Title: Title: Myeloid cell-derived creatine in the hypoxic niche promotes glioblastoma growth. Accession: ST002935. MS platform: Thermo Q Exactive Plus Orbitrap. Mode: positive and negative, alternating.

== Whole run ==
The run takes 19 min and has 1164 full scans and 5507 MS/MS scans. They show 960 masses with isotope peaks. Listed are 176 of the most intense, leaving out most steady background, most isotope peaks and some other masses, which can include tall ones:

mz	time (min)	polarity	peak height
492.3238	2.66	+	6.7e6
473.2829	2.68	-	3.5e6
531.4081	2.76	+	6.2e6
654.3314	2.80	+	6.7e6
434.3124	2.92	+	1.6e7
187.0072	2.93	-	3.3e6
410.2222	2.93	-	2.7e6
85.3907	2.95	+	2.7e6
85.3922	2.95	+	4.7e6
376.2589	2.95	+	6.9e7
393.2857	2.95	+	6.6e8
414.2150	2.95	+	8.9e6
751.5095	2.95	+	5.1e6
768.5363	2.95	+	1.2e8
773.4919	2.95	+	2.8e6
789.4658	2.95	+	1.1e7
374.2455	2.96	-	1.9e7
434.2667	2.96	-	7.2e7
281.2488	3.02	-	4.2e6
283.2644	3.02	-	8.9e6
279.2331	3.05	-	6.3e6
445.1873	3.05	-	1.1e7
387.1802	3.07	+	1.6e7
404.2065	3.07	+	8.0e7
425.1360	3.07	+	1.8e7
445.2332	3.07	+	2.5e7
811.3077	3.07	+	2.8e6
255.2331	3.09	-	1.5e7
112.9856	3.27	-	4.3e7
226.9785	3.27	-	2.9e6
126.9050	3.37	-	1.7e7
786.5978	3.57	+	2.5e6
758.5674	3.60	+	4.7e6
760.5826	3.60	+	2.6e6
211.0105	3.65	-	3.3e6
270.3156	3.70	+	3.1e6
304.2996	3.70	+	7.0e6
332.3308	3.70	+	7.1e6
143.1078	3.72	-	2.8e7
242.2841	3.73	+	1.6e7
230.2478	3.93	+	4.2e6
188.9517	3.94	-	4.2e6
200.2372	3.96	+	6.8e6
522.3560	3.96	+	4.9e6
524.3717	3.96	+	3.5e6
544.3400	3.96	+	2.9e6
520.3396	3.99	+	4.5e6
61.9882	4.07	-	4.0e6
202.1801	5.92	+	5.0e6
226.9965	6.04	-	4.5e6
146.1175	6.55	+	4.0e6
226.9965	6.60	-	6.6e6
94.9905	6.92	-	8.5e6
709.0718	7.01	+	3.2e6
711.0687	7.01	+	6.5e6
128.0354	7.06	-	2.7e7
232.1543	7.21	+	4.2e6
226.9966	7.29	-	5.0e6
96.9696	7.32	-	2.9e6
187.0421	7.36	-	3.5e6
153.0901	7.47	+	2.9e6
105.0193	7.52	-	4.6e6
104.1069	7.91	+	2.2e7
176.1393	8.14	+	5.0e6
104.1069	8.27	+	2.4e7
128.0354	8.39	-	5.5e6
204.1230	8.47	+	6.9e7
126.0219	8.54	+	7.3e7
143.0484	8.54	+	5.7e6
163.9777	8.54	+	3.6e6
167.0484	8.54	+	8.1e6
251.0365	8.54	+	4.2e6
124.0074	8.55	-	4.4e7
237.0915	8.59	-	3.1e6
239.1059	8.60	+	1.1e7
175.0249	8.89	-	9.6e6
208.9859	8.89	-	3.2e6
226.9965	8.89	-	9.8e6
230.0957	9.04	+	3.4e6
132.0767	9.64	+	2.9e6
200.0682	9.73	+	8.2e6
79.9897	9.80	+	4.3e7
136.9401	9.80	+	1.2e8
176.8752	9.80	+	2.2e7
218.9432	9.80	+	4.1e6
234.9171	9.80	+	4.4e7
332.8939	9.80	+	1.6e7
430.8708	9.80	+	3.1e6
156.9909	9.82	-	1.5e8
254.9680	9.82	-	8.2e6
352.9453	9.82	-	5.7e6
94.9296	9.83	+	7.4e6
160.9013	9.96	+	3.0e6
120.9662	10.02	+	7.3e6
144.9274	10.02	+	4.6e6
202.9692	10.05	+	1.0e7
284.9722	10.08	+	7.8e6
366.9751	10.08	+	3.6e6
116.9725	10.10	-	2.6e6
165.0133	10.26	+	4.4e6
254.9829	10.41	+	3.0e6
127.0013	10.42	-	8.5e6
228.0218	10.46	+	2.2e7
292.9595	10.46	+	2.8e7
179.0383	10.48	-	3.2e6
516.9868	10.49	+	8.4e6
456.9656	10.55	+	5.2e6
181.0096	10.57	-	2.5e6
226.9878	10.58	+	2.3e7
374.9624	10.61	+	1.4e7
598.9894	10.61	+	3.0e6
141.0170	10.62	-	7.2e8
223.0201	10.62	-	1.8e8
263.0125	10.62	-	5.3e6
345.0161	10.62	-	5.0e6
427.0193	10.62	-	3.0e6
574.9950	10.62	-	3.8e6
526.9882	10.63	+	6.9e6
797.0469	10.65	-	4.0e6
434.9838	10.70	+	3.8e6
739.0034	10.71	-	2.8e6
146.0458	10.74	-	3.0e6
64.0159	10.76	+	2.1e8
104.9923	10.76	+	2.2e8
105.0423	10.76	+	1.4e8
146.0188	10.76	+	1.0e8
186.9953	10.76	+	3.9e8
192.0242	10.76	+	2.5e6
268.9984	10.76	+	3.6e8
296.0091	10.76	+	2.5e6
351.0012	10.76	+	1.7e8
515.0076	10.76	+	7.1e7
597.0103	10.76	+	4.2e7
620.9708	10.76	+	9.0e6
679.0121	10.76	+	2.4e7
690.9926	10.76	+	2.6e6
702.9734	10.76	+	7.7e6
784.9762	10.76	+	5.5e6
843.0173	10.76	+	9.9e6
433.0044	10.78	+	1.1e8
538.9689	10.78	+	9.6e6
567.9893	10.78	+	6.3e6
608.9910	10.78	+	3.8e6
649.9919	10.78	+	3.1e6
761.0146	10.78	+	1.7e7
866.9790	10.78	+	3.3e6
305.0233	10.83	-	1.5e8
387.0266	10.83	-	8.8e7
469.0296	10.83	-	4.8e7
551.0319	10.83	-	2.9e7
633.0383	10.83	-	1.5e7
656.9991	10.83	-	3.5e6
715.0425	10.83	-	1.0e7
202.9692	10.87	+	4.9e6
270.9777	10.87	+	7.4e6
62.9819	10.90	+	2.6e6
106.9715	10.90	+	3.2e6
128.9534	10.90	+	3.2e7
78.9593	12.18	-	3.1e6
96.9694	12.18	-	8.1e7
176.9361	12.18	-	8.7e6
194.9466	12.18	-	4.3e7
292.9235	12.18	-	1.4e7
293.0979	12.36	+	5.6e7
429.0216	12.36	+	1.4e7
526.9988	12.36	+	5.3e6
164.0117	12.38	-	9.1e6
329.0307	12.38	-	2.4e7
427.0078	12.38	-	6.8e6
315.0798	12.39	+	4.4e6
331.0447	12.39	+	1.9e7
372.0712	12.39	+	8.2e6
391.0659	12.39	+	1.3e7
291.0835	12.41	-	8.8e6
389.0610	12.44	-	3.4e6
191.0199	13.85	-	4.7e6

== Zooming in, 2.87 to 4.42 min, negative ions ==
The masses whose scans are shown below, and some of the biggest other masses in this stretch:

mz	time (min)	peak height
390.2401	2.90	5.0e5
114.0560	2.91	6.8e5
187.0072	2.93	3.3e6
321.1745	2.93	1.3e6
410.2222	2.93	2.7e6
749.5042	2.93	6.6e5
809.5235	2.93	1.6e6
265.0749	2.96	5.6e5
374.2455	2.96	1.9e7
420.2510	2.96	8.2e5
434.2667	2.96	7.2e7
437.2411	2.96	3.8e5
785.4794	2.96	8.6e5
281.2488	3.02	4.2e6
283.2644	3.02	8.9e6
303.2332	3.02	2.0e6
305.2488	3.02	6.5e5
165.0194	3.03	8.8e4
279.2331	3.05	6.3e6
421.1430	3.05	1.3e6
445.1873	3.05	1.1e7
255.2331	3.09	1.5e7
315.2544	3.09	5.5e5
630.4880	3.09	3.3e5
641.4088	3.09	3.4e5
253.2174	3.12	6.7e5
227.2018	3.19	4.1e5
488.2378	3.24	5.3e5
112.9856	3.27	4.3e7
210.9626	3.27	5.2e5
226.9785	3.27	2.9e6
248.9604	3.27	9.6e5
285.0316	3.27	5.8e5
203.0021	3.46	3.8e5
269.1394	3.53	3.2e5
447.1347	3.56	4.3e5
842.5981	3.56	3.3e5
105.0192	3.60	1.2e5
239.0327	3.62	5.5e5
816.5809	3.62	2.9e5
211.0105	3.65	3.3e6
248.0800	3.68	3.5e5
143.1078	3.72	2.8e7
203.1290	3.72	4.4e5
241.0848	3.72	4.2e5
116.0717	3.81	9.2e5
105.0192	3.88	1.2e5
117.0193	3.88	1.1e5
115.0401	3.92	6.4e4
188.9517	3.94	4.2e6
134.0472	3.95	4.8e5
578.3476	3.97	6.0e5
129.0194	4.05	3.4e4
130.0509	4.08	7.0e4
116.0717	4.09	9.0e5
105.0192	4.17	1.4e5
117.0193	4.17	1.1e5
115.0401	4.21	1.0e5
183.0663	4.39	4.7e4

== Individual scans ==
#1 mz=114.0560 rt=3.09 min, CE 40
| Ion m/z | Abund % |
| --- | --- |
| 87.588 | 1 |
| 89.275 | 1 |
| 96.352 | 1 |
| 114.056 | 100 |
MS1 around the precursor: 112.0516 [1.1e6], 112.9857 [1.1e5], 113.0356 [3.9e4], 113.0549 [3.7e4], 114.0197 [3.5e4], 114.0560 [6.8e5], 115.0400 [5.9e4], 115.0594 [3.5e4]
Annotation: The ion is C5H8NO2-. A better scan would help confirm this.

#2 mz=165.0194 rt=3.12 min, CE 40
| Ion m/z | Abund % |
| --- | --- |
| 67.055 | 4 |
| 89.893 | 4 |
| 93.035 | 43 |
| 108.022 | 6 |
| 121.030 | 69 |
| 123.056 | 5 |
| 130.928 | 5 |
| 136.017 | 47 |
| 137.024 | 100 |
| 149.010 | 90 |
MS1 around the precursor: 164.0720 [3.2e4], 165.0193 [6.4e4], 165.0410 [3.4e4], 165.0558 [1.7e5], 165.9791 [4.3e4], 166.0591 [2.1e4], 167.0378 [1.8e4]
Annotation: C8H5O4-; most likely C8H6O4 as [M-H]-. No structure assigned. Estimated probability 0.96.
Chance of each structure for C8H6O4 [M-H]-: 2,5-dihydroxybenzene-1,3-dicarbaldehyde, O=Cc1cc(O)cc(C=O)c1O 0.06; formyl 4-hydroxybenzoate, O=COC(=O)c1ccc(O)cc1 0.04; none of these 0.90
Peak formulas, by exact mass: m/z 93.035 C6H5O-; m/z 121.030 C7H5O2-; m/z 136.017 C7H4O3-•; m/z 137.024 C7H5O3-

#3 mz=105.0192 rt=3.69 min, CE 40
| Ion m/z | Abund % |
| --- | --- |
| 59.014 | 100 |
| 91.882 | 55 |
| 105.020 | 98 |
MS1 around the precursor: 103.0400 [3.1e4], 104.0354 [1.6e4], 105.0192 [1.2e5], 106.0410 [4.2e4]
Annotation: The ion is C3H5O4-. Estimated probability 1.00.
Peak formulas, by exact mass: m/z 59.014 C2H3O2-; m/z 105.020 precursor

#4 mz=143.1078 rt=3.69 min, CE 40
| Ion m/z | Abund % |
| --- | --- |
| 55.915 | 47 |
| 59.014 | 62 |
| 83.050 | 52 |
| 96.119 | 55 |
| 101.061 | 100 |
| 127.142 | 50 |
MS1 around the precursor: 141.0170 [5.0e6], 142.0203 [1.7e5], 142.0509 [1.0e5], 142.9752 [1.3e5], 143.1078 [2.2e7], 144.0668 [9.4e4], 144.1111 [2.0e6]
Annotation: C8H15O2-; most likely C8H16O2 as [M-H]-. No structure assigned. Estimated probability 0.99.
Chance of each structure for C8H16O2 [M-H]-: Isopropyl isovalerate, CC(C)CC(=O)OC(C)C 0.25; Propyl isovalerate, CCCOC(=O)CC(C)C 0.11; Propyl valerate, CCCCC(=O)OCCC 0.09; propan-2-yl (2R)-2-methylbutanoate, CCC(C)C(=O)OC(C)C 0.06; oct-1-ene-4,4-diol, C=CCC(O)(O)CCCC 0.03; none of these 0.46
Peak formulas, by exact mass: m/z 59.014 C2H3O2-; m/z 83.050 C5H7O-; m/z 101.061 C5H9O2-

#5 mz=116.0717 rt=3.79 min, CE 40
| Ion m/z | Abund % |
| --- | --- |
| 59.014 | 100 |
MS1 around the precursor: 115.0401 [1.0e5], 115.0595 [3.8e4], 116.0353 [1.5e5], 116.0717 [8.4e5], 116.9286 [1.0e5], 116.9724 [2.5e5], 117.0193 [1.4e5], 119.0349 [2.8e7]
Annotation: The ion is C5H10NO2-. Estimated probability 1.00.
Peak formulas, by exact mass: m/z 59.014 C2H3O2-

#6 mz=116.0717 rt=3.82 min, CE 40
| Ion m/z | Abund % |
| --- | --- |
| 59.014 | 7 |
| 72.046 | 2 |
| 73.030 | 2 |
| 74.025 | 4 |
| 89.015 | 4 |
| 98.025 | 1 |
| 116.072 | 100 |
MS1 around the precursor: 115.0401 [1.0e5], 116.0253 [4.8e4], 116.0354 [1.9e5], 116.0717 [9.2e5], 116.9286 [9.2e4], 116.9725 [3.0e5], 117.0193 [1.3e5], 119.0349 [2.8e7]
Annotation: The ion is C5H10NO2-. Estimated probability 1.00. Class: Carboxylic acids and derivatives.
Peak formulas, by exact mass: m/z 59.014 C2H3O2-; m/z 72.046 C3H6NO-; m/z 73.030 C3H5O2-; m/z 74.025 C2H4NO2-; m/z 116.072 precursor

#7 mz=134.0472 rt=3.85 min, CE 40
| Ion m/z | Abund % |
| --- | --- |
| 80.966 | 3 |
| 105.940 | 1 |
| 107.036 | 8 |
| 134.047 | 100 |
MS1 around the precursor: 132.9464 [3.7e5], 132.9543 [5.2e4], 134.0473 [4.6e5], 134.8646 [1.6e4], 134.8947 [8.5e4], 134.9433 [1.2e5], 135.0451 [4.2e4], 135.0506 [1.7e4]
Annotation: The ion is C5H4N5-. Estimated probability 1.00.
Peak formulas, by exact mass: m/z 107.036 C4H3N4-; m/z 134.047 precursor

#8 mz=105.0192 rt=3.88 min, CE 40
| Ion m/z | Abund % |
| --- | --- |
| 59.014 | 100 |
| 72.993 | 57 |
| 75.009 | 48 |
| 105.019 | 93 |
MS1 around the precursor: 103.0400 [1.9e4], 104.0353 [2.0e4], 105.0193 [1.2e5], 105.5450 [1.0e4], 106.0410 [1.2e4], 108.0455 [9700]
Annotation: The ion is C3H5O4-. Estimated probability 1.00.
Peak formulas, by exact mass: m/z 59.014 C2H3O2-; m/z 72.993 C2HO3-; m/z 75.009 C2H3O3-; m/z 105.019 precursor

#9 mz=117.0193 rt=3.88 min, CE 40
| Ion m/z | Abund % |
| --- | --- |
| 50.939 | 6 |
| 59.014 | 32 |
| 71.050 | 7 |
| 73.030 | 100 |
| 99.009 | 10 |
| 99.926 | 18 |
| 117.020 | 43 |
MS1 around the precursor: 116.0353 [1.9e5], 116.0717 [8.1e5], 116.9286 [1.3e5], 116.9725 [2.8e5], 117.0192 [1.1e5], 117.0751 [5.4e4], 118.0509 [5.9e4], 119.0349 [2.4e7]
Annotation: The ion is C4H5O4-. Estimated probability 1.00.
Peak formulas, by exact mass: m/z 59.014 C2H3O2-; m/z 73.030 C3H5O2-; m/z 99.009 C4H3O3-; m/z 117.020 precursor

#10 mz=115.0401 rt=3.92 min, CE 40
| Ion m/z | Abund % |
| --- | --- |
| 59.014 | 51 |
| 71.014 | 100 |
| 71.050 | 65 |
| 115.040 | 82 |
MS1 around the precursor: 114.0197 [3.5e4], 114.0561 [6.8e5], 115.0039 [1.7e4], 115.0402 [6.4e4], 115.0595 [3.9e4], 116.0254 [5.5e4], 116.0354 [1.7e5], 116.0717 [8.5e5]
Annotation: C5H7O3-; most likely C5H8O3 as [M-H]-. No structure assigned. Estimated probability 0.96.
Chance of each structure for C5H8O3 [M-H]-: 5-oxopentanoate, O=CCCCC(=O)O 0.18; none of these 0.82
Peak formulas, by exact mass: m/z 59.014 C2H3O2-; m/z 71.014 C3H3O2-; m/z 71.050 C4H7O-; m/z 115.040 precursor

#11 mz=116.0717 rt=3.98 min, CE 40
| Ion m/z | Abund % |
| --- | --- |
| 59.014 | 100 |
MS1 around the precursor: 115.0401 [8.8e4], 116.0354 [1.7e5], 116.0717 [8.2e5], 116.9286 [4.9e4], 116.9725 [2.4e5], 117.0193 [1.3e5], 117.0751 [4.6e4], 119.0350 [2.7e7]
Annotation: The ion is C5H10NO2-. Estimated probability 1.00.
Peak formulas, by exact mass: m/z 59.014 C2H3O2-

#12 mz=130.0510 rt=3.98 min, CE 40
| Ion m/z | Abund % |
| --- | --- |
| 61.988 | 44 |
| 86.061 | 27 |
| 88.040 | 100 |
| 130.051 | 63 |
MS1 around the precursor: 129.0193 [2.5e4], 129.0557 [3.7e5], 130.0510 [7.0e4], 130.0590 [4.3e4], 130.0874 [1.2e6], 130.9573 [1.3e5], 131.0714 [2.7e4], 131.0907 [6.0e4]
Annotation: The ion is C5H8NO3-. Estimated probability 0.98. Class: Carboxylic acids and derivatives.
Peak formulas, by exact mass: m/z 86.061 C4H8NO-; m/z 88.040 C3H6NO2-; m/z 130.051 precursor

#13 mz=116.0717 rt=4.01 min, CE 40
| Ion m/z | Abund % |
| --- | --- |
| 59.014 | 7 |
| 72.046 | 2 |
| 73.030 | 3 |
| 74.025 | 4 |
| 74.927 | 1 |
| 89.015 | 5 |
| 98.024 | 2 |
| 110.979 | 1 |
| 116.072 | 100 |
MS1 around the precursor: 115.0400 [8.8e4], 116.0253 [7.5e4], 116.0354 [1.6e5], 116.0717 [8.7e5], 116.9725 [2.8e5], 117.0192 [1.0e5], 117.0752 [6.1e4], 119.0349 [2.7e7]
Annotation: The ion is C5H10NO2-. Estimated probability 1.00. Class: Carboxylic acids and derivatives.
Peak formulas, by exact mass: m/z 59.014 C2H3O2-; m/z 72.046 C3H6NO-; m/z 73.030 C3H5O2-; m/z 74.025 C2H4NO2-; m/z 116.072 precursor

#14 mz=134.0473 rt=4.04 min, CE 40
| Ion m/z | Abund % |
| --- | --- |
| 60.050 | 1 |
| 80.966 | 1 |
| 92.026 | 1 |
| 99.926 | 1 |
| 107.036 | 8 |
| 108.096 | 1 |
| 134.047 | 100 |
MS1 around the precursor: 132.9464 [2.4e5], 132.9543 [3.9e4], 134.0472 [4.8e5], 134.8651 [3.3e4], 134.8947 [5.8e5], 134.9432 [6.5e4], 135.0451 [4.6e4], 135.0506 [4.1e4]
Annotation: The ion is C5H4N5-. Estimated probability 1.00.
Peak formulas, by exact mass: m/z 92.026 C4H2N3-; m/z 107.036 C4H3N4-; m/z 134.047 precursor

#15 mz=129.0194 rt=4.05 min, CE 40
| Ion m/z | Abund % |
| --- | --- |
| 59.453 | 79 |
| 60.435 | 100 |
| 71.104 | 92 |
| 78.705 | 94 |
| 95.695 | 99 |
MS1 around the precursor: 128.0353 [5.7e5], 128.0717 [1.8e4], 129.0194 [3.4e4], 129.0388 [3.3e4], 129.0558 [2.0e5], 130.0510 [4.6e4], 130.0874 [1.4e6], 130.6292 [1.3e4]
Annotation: The ion is C5H5O4-. A better scan would help confirm this. Some main peaks are unassigned, so the spectrum may be mixed. The spectrum may be mixed.

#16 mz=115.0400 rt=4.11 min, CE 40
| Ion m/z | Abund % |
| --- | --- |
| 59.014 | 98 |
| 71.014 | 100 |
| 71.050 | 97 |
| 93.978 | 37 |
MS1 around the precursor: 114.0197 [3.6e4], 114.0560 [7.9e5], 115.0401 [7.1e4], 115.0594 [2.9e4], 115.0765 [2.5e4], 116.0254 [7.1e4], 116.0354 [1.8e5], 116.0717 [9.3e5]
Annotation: C5H7O3-; most likely C5H8O3 as [M-H]-. No structure assigned. Estimated probability 0.90.
Chance of each structure for C5H8O3 [M-H]-: dimethyloxirane-2-carboxylic acid, CC1(C)OC1C(=O)O 0.14; 5-oxopentanoate, O=CCCCC(=O)O 0.12; 5-hydroxypent-4-enoic acid, O=C(O)CCC=CO (in silico) 0.10; none of these 0.64
Peak formulas, by exact mass: m/z 59.014 C2H3O2-; m/z 71.014 C3H3O2-; m/z 71.050 C4H7O-

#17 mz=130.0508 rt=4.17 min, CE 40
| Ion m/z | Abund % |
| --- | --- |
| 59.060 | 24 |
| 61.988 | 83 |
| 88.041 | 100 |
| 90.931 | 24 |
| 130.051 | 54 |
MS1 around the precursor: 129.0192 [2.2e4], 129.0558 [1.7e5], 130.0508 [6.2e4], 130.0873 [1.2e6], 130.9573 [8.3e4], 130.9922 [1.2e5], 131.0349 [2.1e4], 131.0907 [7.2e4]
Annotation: The ion is C5H8NO3-. Estimated probability 0.92.
Peak formulas, by exact mass: m/z 88.041 C3H6NO2-; m/z 130.051 precursor

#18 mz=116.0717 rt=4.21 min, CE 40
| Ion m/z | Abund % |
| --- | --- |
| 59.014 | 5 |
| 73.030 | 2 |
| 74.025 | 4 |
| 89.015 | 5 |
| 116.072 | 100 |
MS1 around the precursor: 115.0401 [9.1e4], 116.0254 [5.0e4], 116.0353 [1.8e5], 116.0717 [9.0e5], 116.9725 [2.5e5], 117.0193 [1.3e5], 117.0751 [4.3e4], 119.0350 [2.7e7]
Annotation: The ion is C5H10NO2-. Estimated probability 1.00. Class: Carboxylic acids and derivatives.
Peak formulas, by exact mass: m/z 59.014 C2H3O2-; m/z 73.030 C3H5O2-; m/z 74.025 C2H4NO2-; m/z 116.072 precursor

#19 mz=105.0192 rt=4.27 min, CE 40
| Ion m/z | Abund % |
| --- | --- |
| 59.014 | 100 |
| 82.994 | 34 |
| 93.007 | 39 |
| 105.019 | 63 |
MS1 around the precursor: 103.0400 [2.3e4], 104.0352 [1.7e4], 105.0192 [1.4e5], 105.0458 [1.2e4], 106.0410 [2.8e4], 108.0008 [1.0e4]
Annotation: The ion is C3H5O4-. Estimated probability 1.00.
Peak formulas, by exact mass: m/z 59.014 C2H3O2-; m/z 105.019 precursor

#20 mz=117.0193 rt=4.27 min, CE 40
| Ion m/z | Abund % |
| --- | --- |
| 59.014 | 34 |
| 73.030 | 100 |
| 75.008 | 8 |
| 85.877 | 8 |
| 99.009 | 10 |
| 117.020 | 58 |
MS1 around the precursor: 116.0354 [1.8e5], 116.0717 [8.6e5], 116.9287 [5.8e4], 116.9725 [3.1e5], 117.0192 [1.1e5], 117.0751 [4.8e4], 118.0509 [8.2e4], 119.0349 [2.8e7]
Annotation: The ion is C4H5O4-. Estimated probability 1.00.
Peak formulas, by exact mass: m/z 59.014 C2H3O2-; m/z 73.030 C3H5O2-; m/z 75.008 C2H3O3-; m/z 99.009 C4H3O3-; m/z 117.020 precursor

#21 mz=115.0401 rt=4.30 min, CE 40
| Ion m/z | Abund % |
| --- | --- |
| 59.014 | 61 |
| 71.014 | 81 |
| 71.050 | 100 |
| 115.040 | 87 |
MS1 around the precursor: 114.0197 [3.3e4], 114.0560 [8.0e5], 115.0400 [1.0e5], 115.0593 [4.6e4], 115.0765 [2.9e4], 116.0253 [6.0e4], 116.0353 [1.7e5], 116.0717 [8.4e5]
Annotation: C5H7O3-; most likely C5H8O3 as [M-H]-. No structure assigned. Estimated probability 0.96.
Chance of each structure for C5H8O3 [M-H]-: 5-oxopentanoate, O=CCCCC(=O)O 0.18; none of these 0.82
Peak formulas, by exact mass: m/z 59.014 C2H3O2-; m/z 71.014 C3H3O2-; m/z 71.050 C4H7O-; m/z 115.040 precursor

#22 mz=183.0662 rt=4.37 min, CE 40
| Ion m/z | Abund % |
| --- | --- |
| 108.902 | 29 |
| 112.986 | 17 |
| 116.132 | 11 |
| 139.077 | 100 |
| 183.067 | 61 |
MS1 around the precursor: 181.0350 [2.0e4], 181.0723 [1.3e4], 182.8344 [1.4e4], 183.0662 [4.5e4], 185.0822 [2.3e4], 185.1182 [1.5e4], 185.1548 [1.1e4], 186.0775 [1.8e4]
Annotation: C9H11O4-; most likely C9H12O4 as [M-H]-. No structure assigned. Estimated probability 0.89.
Peak formulas, by exact mass: m/z 139.077 C8H11O2-; m/z 183.067 precursor

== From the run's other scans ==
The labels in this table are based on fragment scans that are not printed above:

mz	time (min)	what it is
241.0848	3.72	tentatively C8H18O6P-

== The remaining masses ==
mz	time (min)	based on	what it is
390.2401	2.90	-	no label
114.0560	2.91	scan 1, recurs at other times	probably C5H8NO2- (perhaps background, or a peak's tail)
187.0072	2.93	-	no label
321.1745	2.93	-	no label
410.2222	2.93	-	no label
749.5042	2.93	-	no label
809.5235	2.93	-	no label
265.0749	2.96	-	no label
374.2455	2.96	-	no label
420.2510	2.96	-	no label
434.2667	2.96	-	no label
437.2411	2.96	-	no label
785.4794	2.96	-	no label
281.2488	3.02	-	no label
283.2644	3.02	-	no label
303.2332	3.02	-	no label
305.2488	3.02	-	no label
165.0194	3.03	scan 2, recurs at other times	probably C8H6O4 [M-H]- (perhaps background, or a peak's tail)
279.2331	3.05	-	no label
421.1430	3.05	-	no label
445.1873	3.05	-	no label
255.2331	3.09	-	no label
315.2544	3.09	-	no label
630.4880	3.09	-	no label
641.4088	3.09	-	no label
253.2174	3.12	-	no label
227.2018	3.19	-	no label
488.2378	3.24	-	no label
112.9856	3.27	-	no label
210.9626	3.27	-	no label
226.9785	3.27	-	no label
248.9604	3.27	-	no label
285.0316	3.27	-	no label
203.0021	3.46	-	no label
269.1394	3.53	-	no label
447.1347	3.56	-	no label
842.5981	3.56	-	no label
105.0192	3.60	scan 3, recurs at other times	C3H5O4- (perhaps background, or a peak's tail)
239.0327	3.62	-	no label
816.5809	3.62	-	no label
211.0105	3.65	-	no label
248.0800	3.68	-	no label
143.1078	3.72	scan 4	probably C8H16O2 [M-H]-
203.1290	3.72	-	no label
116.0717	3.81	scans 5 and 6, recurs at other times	C5H10NO2- (perhaps background, or a peak's tail)
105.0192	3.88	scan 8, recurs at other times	C3H5O4- (perhaps background, or a peak's tail)
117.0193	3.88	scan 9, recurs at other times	C4H5O4- (perhaps background, or a peak's tail)
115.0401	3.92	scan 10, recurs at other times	probably C5H8O3 [M-H]- (perhaps background, or a peak's tail)
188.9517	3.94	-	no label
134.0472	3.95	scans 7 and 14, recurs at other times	C5H4N5- (perhaps background, or a peak's tail)
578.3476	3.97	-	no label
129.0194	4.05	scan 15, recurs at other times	probably C5H5O4- (the spectrum may be mixed) (perhaps background, or a peak's tail)
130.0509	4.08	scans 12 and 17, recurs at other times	C5H8NO3- (perhaps background, or a peak's tail)
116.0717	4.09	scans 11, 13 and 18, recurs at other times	C5H10NO2- (perhaps background, or a peak's tail)
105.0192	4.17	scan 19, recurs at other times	C3H5O4- (perhaps background, or a peak's tail)
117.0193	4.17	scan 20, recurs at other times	C4H5O4- (perhaps background, or a peak's tail)
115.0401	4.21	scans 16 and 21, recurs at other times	probably C5H8O3 [M-H]- (perhaps background, or a peak's tail)
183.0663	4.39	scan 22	probably C9H12O4 [M-H]-